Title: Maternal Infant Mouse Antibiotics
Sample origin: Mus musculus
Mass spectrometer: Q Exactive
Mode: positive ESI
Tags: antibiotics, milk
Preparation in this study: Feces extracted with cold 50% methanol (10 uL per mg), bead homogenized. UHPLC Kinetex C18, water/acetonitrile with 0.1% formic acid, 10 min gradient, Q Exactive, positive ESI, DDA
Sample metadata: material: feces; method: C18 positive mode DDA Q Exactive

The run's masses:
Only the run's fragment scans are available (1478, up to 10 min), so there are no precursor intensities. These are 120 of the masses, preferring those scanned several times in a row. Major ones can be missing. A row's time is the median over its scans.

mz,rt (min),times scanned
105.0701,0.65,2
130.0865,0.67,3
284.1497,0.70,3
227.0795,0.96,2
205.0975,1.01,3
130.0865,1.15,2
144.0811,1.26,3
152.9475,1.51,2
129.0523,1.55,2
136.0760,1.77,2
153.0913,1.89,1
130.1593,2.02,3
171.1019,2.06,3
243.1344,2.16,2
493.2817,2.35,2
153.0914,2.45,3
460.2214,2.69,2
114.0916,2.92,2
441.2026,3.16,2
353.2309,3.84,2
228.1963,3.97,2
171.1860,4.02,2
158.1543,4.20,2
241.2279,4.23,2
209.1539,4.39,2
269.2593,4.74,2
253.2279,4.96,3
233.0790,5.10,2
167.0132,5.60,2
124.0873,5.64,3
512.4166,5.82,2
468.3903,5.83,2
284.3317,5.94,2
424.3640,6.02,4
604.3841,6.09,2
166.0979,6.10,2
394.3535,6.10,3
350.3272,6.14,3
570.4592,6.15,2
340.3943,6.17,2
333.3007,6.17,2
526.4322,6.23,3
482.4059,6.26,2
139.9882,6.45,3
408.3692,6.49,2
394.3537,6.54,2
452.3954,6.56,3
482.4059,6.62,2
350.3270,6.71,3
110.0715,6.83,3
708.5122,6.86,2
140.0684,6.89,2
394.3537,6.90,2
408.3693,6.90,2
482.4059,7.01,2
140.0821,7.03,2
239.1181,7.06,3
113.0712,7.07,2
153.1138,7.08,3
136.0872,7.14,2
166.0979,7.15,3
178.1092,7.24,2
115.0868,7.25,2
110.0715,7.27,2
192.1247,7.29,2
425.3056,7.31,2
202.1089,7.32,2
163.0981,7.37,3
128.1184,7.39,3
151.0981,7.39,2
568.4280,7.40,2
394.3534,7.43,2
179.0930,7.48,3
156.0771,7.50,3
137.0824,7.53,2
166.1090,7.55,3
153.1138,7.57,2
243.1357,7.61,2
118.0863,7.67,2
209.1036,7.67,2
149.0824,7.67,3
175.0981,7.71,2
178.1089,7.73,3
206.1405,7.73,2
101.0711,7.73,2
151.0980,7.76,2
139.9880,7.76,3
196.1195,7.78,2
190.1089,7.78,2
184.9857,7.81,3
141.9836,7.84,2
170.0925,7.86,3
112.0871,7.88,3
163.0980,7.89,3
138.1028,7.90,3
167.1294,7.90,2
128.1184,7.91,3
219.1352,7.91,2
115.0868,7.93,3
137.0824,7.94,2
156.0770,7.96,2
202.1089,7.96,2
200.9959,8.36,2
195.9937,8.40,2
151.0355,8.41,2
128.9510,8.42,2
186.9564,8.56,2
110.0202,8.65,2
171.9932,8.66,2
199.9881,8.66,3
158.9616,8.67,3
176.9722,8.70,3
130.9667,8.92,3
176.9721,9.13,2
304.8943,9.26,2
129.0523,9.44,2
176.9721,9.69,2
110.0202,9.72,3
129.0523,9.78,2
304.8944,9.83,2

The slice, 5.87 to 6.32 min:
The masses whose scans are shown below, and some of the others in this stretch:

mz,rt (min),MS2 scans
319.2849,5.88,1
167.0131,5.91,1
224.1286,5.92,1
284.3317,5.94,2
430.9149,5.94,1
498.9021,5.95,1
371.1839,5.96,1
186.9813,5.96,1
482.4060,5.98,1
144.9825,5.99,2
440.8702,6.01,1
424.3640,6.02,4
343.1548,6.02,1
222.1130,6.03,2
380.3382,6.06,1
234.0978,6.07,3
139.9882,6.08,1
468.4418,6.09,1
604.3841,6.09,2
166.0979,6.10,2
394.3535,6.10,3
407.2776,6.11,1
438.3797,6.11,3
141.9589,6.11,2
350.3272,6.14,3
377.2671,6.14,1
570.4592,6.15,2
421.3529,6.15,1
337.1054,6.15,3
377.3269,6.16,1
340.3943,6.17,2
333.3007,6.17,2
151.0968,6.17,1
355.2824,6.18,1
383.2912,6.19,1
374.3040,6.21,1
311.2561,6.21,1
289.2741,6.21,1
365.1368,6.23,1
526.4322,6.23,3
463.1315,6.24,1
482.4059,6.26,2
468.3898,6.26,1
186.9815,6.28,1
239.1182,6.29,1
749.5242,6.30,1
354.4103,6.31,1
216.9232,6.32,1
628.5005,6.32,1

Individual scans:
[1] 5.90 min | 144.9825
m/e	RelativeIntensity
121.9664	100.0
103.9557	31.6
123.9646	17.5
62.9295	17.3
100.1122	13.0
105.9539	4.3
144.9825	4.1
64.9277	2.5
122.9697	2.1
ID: Reads as inorganic or metal-containing ion. Confidence 0.80.

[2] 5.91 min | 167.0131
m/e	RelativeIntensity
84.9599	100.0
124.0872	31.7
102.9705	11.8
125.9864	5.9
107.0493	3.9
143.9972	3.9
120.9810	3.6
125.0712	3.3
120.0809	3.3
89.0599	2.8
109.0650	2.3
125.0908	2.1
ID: Probably not a sample metabolite as such: calcium adduct ion, CaC5H7N2O2+. Confidence 0.89.

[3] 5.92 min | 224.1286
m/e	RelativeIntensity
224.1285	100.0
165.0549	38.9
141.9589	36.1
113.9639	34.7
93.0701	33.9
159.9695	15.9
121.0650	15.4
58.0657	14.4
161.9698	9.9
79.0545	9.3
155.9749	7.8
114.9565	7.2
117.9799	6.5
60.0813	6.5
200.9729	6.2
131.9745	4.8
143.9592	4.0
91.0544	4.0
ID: Composition C12H18NO3+; not identified further.

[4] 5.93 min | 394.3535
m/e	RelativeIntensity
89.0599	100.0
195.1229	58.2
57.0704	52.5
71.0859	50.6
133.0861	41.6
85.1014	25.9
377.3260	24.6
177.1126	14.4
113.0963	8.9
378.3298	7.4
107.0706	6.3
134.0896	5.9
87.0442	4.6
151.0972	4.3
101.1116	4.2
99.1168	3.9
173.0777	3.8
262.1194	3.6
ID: Likely formula C21H44O5 ([M+NH4]+, ion C21H48NO5+). Confidence 0.98. Class: Organooxygen compounds.
Assigned peaks: 57.0704: C4H9+; 71.0859: C5H11+; 85.1014: C6H13+; 87.0442: C4H7O2+; 107.0706: C4H11O3+; 113.0963: C7H13O+; 151.0972: C6H15O4+; 195.1229: C8H19O5+; 377.3260: C21H45O5+ (NH3 lost)

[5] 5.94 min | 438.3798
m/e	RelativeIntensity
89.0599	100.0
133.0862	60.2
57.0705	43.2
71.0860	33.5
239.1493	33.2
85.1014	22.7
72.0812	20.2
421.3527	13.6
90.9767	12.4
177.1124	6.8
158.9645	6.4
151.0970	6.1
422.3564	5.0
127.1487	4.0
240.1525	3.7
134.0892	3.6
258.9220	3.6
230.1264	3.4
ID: Composition C23H52NO6+; not identified further. Confidence 1.00. Class: Organooxygen compounds.
Assigned peaks: 57.0705: C4H9+; 71.0860: C5H11+; 85.1014: C6H13+; 151.0970: C6H15O4+; 239.1493: C10H23O6+; 421.3527: C23H49O6+ (NH3 lost)

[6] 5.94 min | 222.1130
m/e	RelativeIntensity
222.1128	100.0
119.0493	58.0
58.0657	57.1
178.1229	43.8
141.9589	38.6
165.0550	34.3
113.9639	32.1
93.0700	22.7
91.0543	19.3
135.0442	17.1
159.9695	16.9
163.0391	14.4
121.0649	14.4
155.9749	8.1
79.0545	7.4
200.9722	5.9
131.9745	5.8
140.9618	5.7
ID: Composition C12H16NO3+; not identified further. Confidence 1.00.
Assigned peaks: 58.0657: C3H8N+; 79.0545: C6H7+; 91.0543: C7H7+; 93.0700: C7H9+; 119.0493: C8H7O+; 121.0649: C8H9O+; 135.0442: C8H7O2+ (C4H9NO lost); 163.0391: C9H7O3+ (C3H9N lost); 165.0550: C9H9O3+ (C3H7N lost); 178.1229: C11H16NO+ (CO2 lost); 222.1128: C12H16NO3+ precursor

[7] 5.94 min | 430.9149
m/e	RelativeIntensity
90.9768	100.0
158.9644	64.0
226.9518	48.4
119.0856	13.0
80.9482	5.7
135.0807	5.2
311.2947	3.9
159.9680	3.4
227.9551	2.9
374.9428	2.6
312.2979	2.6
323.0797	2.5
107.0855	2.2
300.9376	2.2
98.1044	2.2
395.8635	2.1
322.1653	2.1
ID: Reads as salt cluster ion. Confidence 0.84.

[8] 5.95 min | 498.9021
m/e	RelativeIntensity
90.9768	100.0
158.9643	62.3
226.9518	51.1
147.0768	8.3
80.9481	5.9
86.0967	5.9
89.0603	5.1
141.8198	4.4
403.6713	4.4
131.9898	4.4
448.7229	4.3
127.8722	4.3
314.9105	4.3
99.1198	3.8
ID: Reads as salt cluster ion. Confidence 0.96.

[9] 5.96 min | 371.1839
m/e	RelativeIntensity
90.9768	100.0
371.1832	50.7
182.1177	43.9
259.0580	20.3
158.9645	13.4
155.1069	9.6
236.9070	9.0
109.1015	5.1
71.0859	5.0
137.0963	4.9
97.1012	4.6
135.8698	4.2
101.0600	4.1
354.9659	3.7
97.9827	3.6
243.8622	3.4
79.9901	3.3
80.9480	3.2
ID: Composition C20H28NaO5+; not identified further. This ion alone may not settle the call. Much of the strong signal is not assigned to this ion.

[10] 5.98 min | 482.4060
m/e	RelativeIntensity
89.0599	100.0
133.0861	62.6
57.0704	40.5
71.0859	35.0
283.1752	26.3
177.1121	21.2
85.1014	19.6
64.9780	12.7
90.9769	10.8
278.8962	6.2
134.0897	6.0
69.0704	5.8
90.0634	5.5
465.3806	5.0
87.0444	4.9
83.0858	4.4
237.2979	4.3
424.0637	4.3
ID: Likely formula C25H52O7 ([M+NH4]+, ion C25H56NO7+). Confidence 0.97. Class: Organooxygen compounds.
Assigned peaks: 57.0704: C4H9+; 69.0704: C5H9+; 71.0859: C5H11+; 83.0858: C6H11+; 85.1014: C6H13+; 87.0444: C4H7O2+; 283.1752: C12H27O7+; 465.3806: C25H53O7+ (NH3 lost)

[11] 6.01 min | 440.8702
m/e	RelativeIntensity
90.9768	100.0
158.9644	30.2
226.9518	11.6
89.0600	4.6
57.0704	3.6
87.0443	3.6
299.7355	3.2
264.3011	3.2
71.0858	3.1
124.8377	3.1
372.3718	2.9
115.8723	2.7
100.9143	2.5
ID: Reads as inorganic or metal-containing ion. Confidence 0.80.

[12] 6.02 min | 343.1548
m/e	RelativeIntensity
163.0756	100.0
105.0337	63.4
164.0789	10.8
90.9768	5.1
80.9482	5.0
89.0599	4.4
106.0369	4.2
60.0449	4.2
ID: Likely Di(propylene glycol) dibenzoate, CC(COCC(C)OC(=O)c1ccccc1)OC(=O)c1ccccc1 or a close isomer (C20H22O5, [M+H]+). This scan alone may not settle the call. Confidence 0.77.
Assigned peaks: 105.0337: C7H5O+; 163.0756: C10H11O2+
Ranked candidates for C20H22O5 [M+H]+: Di(propylene glycol) dibenzoate, CC(COCC(C)OC(=O)c1ccccc1)OC(=O)c1ccccc1, p=29%; 1-(1-benzoyloxypropoxy)propyl benzoate, CCC(OC(=O)c1ccccc1)OC(CC)OC(=O)c1ccccc1, p=16%; 2-(2-benzoyloxypropoxy)propyl benzoate, CC(COC(=O)c1ccccc1)OCC(C)OC(=O)c1ccccc1, p=8%; 2-(1-benzoyloxypropan-2-yloxy)propyl benzoate, CC(COC(=O)c1ccccc1)OC(C)COC(=O)c1ccccc1, p=6%; 3-(3-benzoyloxypropoxy)propyl benzoate, O=C(OCCCOCCCOC(=O)c1ccccc1)c1ccccc1, p=6%; something else, p=35%

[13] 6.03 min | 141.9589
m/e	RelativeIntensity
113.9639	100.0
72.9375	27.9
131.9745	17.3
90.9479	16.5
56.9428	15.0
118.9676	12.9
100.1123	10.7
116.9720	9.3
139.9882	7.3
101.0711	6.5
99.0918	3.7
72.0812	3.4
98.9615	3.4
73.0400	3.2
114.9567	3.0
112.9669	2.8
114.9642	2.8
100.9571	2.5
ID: Reads as inorganic or metal-containing ion. Confidence 0.80.

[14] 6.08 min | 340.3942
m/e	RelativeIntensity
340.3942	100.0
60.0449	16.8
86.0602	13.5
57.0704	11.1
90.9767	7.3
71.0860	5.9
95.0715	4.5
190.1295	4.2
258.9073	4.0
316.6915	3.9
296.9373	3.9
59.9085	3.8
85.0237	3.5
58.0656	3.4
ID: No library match. No formula scored well. Low-mass fragments fit 86.0602 C4H8NO+, 71.0860 C5H11+, 60.0449 C2H6NO+, 58.0656 C3H8N+, 57.0704 C4H9+.

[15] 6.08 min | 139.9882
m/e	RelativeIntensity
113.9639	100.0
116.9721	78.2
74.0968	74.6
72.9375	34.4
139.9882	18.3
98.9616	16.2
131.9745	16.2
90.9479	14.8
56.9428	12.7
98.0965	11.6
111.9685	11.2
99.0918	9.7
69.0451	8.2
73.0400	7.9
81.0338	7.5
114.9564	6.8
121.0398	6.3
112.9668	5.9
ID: Reads as inorganic or metal-containing ion. This scan alone may not settle the call. Confidence 0.78.

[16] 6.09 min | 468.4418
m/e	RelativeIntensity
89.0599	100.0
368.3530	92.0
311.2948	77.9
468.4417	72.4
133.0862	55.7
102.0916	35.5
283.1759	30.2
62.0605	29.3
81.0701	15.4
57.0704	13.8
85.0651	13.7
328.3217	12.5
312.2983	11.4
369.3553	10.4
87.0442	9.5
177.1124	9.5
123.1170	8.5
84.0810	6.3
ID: [M+H]+ of C29H57NO3; a weak lead is CCCCCCCCCCCCCCCCCC(=O)OCCN1C(C)(C)CC(O)CC1(C)C or something close to it. Confidence 0.51. Class: Fatty Acyls.
Assigned peaks: 57.0704: C4H9+; 62.0605: C2H8NO+; 81.0701: C6H9+; 84.0810: C5H10N+; 85.0651: C5H9O+; 87.0442: C4H7O2+; 102.0916: C5H12NO+; 123.1170: C9H15+; 311.2948: C20H39O2+; 328.3217: C20H42NO2+; 368.3530: C23H46NO2+; 468.4417: C29H58NO3+ precursor
Ranked candidates for C29H57NO3 [M+H]+: CCCCCCCCCCCCCCCCCC(=O)OCCN1C(C)(C)CC(O)CC1(C)C, p=39%; something else, p=61%

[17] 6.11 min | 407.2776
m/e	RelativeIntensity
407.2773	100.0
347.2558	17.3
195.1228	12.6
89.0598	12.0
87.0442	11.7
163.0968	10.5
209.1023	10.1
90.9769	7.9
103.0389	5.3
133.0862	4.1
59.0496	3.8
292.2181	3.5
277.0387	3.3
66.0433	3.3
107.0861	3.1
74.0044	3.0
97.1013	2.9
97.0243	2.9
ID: Ion formula probably C22H40NaO5+. This ion alone may not settle the call. Confidence 0.77.
Assigned peaks: 59.0496: C3H7O+; 87.0442: C4H7O2+; 97.1013: C7H13+; 103.0389: C4H7O3+; 107.0861: C8H11+; 163.0968: C7H15O4+; 195.1228: C8H19O5+; 347.2558: C20H36NaO3+ (C2H4O2 lost); 407.2773: C22H40NaO5+ precursor

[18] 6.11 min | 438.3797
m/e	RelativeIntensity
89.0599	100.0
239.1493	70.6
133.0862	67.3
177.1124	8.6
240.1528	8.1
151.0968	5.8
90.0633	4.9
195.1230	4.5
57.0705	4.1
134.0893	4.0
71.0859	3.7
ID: Likely formula C23H48O6 ([M+NH4]+, ion C23H52NO6+). Confidence 0.89. Class: Organooxygen compounds.
Assigned peaks: 57.0705: C4H9+; 151.0968: C6H15O4+; 195.1230: C8H19O5+; 239.1493: C10H23O6+
Ranked candidates for C23H48O6 [M+NH4]+: 2-[2-[2-[2-(2-tridecoxyethoxy)ethoxy]ethoxy]ethoxy]ethanol, CCCCCCCCCCCCCOCCOCCOCCOCCOCCO, p=20%; CCCCCCCCCCCC(C)OCCOCCOCCOCCOCCO (in silico), p=11%; something else, p=69%

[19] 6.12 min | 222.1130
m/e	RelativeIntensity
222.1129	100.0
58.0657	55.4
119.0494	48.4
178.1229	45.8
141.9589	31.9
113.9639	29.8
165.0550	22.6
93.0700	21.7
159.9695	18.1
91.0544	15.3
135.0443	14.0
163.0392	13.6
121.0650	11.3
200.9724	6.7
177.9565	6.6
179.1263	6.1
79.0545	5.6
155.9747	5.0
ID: Composition C12H16NO3+; not identified further. Confidence 1.00.
Assigned peaks: 58.0657: C3H8N+; 79.0545: C6H7+; 91.0544: C7H7+; 93.0700: C7H9+; 119.0494: C8H7O+; 121.0650: C8H9O+; 135.0443: C8H7O2+ (C4H9NO lost); 163.0392: C9H7O3+ (C3H9N lost); 165.0550: C9H9O3+ (C3H7N lost); 178.1229: C11H16NO+ (CO2 lost); 222.1129: C12H16NO3+ precursor

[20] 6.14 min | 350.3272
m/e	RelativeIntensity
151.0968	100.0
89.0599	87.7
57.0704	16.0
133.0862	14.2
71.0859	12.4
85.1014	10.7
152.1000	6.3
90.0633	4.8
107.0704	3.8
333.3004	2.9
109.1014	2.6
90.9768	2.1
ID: [M+NH4]+ of C19H40O4; a weak lead is 2-[2-(2-tridecoxyethoxy)ethoxy]ethanol, CCCCCCCCCCCCCOCCOCCOCCO or something close to it. Confidence 0.59. Class: Organooxygen compounds.
Assigned peaks: 57.0704: C4H9+; 71.0859: C5H11+; 85.1014: C6H13+; 151.0968: C6H15O4+

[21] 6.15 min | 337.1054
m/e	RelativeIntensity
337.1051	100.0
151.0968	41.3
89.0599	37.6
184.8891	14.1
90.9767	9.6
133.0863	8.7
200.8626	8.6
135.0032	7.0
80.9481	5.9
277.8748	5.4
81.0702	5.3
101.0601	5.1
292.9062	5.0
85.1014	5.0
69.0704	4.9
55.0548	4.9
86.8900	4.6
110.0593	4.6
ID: Ion formula probably C18H18NaO5+. This scan alone may not settle the call.

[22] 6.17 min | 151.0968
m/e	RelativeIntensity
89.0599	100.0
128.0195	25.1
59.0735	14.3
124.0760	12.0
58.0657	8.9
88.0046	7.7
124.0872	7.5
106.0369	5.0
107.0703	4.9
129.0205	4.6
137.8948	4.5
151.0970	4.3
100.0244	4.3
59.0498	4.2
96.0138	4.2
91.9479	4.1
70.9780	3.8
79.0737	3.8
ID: [M+H]+ of C6H14O4, probably Triethylene glycol, OCCOCCOCCO. Confidence 0.73. Class: Organooxygen compounds.
Assigned peaks: 59.0498: C3H7O+ (C3H8O3 lost); 89.0599: C4H9O2+ (C2H6O2 lost); 107.0703: C4H11O3+ (C2H4O lost); 151.0970: C6H15O4+ precursor
Ranked candidates for C6H14O4 [M+H]+: Triethylene glycol, OCCOCCOCCO, p=73%; something else, p=27%

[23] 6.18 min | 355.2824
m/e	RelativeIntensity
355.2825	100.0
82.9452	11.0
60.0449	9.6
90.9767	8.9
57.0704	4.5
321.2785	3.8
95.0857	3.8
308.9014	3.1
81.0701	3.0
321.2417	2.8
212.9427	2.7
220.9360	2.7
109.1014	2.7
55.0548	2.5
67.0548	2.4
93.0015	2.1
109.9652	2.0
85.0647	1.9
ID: Elutes with scan 20, and the two masses fit one molecule, C19H40O4, as [M+NH4]+ there and [M+Na]+ here. Without that clue: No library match. No formula scored well. Low-mass fragments fit 109.1014 C8H13+, 95.0857 C7H11+, 85.0647 C5H9O+, 81.0701 C6H9+, 67.0548 C5H7+, 60.0449 C2H6NO+.

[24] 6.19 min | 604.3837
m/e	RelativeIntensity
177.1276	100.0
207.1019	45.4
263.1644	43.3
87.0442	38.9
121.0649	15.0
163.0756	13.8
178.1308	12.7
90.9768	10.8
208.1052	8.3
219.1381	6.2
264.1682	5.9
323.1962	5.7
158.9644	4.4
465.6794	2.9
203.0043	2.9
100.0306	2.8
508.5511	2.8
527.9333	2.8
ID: [M+NH4]+ of C34H50O8, probably Cc1cc(CCC(=O)OCCOCCOCCOC(=O)CCc2cc(C)c(O)c(C(C)(C)C)c2)cc(C(C)(C)C)c1O. Confidence 0.85. Class: Benzene and substituted derivatives.
Assigned peaks: 87.0442: C4H7O2+; 121.0649: C8H9O+; 163.0756: C10H11O2+; 177.1276: C12H17O+; 207.1019: C12H15O3+; 219.1381: C14H19O2+; 263.1644: C16H23O3+
Ranked candidates for C34H50O8 [M+NH4]+: Cc1cc(CCC(=O)OCCOCCOCCOC(=O)CCc2cc(C)c(O)c(C(C)(C)C)c2)cc(C(C)(C)C)c1O, p=85%; something else, p=15%

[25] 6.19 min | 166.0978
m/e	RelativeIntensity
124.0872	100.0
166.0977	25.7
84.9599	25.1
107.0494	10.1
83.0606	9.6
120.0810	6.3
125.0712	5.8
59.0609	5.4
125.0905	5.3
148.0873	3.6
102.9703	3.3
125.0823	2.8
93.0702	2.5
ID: Likely formula C8H11N3O ([M+H]+, ion C8H12N3O+). Confidence 0.83.
Assigned peaks: 59.0609: C2H7N2+; 83.0606: C4H7N2+ (C4H5NO lost); 107.0494: C7H7O+ (CH5N3 lost); 124.0872: C6H10N3+ (C2H2O lost); 125.0712: C6H9N2O+ (C2H3N lost); 166.0977: C8H12N3O+ precursor

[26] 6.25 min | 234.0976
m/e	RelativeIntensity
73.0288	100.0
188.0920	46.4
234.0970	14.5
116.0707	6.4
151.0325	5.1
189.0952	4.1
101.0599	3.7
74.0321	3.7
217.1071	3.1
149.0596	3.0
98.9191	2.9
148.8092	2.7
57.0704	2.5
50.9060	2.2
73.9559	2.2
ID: Composition C9H16NO6+; not identified further. Confidence 0.99. Class: Carboxylic acids and derivatives.
Assigned peaks: 73.0288: C3H5O2+; 116.0707: C5H10NO2+; 188.0920: C8H14NO4+ (CH2O2 lost); 234.0970: C9H16NO6+ precursor
Ranked candidates for C9H15NO6 [M+H]+: 2-[bis(2-formyloxyethyl)amino]ethyl formate, O=COCCN(CCOC=O)CCOC=O, p=42%; 3-[bis(2-formyloxyethyl)amino]propanoic acid, O=COCCN(CCOC=O)CCC(=O)O, p=5%; 3-[bis(2-carboxyethyl)amino]propanoic acid, O=C(O)CCN(CCC(=O)O)CCC(=O)O, p=4%; something else, p=49%

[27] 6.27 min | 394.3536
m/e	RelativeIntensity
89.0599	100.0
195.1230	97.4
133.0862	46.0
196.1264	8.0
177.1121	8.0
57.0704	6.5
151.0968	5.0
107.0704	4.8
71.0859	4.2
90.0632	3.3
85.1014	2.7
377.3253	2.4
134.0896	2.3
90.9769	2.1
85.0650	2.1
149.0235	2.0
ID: Likely formula C21H44O5 ([M+NH4]+, ion C21H48NO5+). Confidence 0.98. Class: Organooxygen compounds.
Assigned peaks: 57.0704: C4H9+; 71.0859: C5H11+; 107.0704: C4H11O3+; 151.0968: C6H15O4+; 195.1230: C8H19O5+
Ranked candidates for C21H44O5 [M+NH4]+: 2-[2-[2-(2-tridecoxyethoxy)ethoxy]ethoxy]ethanol, CCCCCCCCCCCCCOCCOCCOCCOCCO, p=13%; 2-[2-[2-(2-tridecan-7-yloxyethoxy)ethoxy]ethoxy]ethanol, CCCCCCC(CCCCCC)OCCOCCOCCOCCO, p=6%; CCCCCCCCCCCC(C)OCCOCCOCCOCCO (in silico), p=4%; something else, p=77%

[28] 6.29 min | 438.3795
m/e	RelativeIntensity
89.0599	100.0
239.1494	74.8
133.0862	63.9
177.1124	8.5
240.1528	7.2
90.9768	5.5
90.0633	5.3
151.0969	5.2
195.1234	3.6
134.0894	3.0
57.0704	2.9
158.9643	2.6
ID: Likely formula C23H48O6 ([M+NH4]+, ion C23H52NO6+). Confidence 0.90. Class: Organooxygen compounds.
Assigned peaks: 151.0969: C6H15O4+; 239.1494: C10H23O6+
Ranked candidates for C23H48O6 [M+NH4]+: 2-[2-[2-[2-(2-tridecoxyethoxy)ethoxy]ethoxy]ethoxy]ethanol, CCCCCCCCCCCCCOCCOCCOCCOCCOCCO, p=13%; CCCCCCCCCCCC(C)OCCOCCOCCOCCOCCO (in silico), p=8%; CCCCCCCC(CCCCC)OCCOCCOCCOCCOCCO, p=3%; something else, p=76%

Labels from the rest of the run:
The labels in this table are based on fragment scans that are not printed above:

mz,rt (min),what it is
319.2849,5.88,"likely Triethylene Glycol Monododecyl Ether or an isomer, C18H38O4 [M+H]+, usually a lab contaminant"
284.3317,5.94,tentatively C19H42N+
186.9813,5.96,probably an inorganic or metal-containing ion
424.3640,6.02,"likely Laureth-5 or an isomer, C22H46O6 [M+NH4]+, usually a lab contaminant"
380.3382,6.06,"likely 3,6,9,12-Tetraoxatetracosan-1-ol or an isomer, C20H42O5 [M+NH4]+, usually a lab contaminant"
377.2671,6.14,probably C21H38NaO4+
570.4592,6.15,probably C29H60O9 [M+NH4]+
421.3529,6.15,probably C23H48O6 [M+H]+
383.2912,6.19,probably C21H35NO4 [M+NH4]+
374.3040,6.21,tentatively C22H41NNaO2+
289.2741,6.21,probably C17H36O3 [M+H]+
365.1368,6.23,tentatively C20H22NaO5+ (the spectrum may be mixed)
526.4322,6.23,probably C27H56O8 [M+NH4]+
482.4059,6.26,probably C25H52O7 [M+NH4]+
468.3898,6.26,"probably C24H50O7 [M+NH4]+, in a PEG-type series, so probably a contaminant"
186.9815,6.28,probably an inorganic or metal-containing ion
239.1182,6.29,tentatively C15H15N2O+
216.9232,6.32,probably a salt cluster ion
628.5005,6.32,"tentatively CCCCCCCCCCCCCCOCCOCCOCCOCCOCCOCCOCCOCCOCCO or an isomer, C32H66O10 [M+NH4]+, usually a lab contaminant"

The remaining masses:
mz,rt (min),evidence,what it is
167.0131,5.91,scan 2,probably a calcium adduct ion
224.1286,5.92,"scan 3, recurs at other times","probably C12H18NO3+ (perhaps background, or a peak's tail)"
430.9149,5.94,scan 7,probably a salt cluster ion
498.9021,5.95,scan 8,probably a salt cluster ion
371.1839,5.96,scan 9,probably C20H28NaO5+ (the spectrum may be mixed)
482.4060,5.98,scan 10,probably C25H52O7 [M+NH4]+
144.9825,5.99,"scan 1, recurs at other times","probably an inorganic or metal-containing ion (perhaps background, or a peak's tail)"
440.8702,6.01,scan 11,probably an inorganic or metal-containing ion
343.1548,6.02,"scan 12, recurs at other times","likely Di(propylene glycol) dibenzoate or an isomer, C20H22O5 [M+H]+, usually a lab contaminant (perhaps background, or a peak's tail)"
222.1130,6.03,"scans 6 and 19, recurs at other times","C12H16NO3+ (perhaps background, or a peak's tail)"
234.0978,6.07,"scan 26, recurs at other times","C9H16NO6+ (perhaps background, or a peak's tail)"
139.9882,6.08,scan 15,probably an inorganic or metal-containing ion
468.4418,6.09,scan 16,"tentatively CCCCCCCCCCCCCCCCCC(=O)OCCN1C(C)(C)CC(O)CC1(C)C or an isomer, C29H57NO3 [M+H]+, usually a lab contaminant"
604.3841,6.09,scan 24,"likely Cc1cc(CCC(=O)OCCOCCOCCOC(=O)CCc2cc(C)c(O)c(C(C)(C)C)c2)cc(C(C)(C)C)c1O, C34H50O8 [M+NH4]+, usually a lab contaminant"
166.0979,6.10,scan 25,probably C8H11N3O [M+H]+
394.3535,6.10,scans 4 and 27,probably C21H44O5 [M+NH4]+
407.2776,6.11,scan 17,tentatively C22H40NaO5+
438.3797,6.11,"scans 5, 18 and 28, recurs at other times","probably C23H48O6 [M+NH4]+ (perhaps background, or a peak's tail)"
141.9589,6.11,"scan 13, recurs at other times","probably an inorganic or metal-containing ion (perhaps background, or a peak's tail)"
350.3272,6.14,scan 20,"tentatively 2-[2-(2-tridecoxyethoxy)ethoxy]ethanol or an isomer, C19H40O4 [M+NH4]+, usually a lab contaminant"
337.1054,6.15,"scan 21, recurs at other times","tentatively C18H18NaO5+ (perhaps background, or a peak's tail)"
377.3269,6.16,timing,probably [M+H]+ of the molecule that gives 394.3535 (C21H44O5)
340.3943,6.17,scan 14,unknown
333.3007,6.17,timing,"probably [M+H]+ of the molecule that gives 350.3272 (tentatively 2-[2-(2-tridecoxyethoxy)ethoxy]ethanol or an isomer), usually a lab contaminant"
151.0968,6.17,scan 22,"likely Triethylene glycol, C6H14O4 [M+H]+, usually a lab contaminant"
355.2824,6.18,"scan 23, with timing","probably [M+Na]+ of the molecule that gives 350.3272 (tentatively 2-[2-(2-tridecoxyethoxy)ethoxy]ethanol or an isomer), usually a lab contaminant"
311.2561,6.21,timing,probably [M+Na]+ of the molecule that gives 289.2741 (C17H36O3)
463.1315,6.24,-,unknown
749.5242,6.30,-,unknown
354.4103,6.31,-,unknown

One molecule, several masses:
- At 6.10 min, 2 masses probably come from one molecule, C21H44O5: 394.3535 [M+NH4]+ and 377.3269 [M+H]+.
- At 6.14 min, 3 masses probably come from one molecule, tentatively 2-[2-(2-tridecoxyethoxy)ethoxy]ethanol or an isomer (C19H40O4), usually a lab contaminant: 350.3272 [M+NH4]+, 333.3007 [M+H]+ and 355.2824 [M+Na]+.
- At 6.21 min, 2 masses probably come from one molecule, C17H36O3: 289.2741 [M+H]+ and 311.2561 [M+Na]+.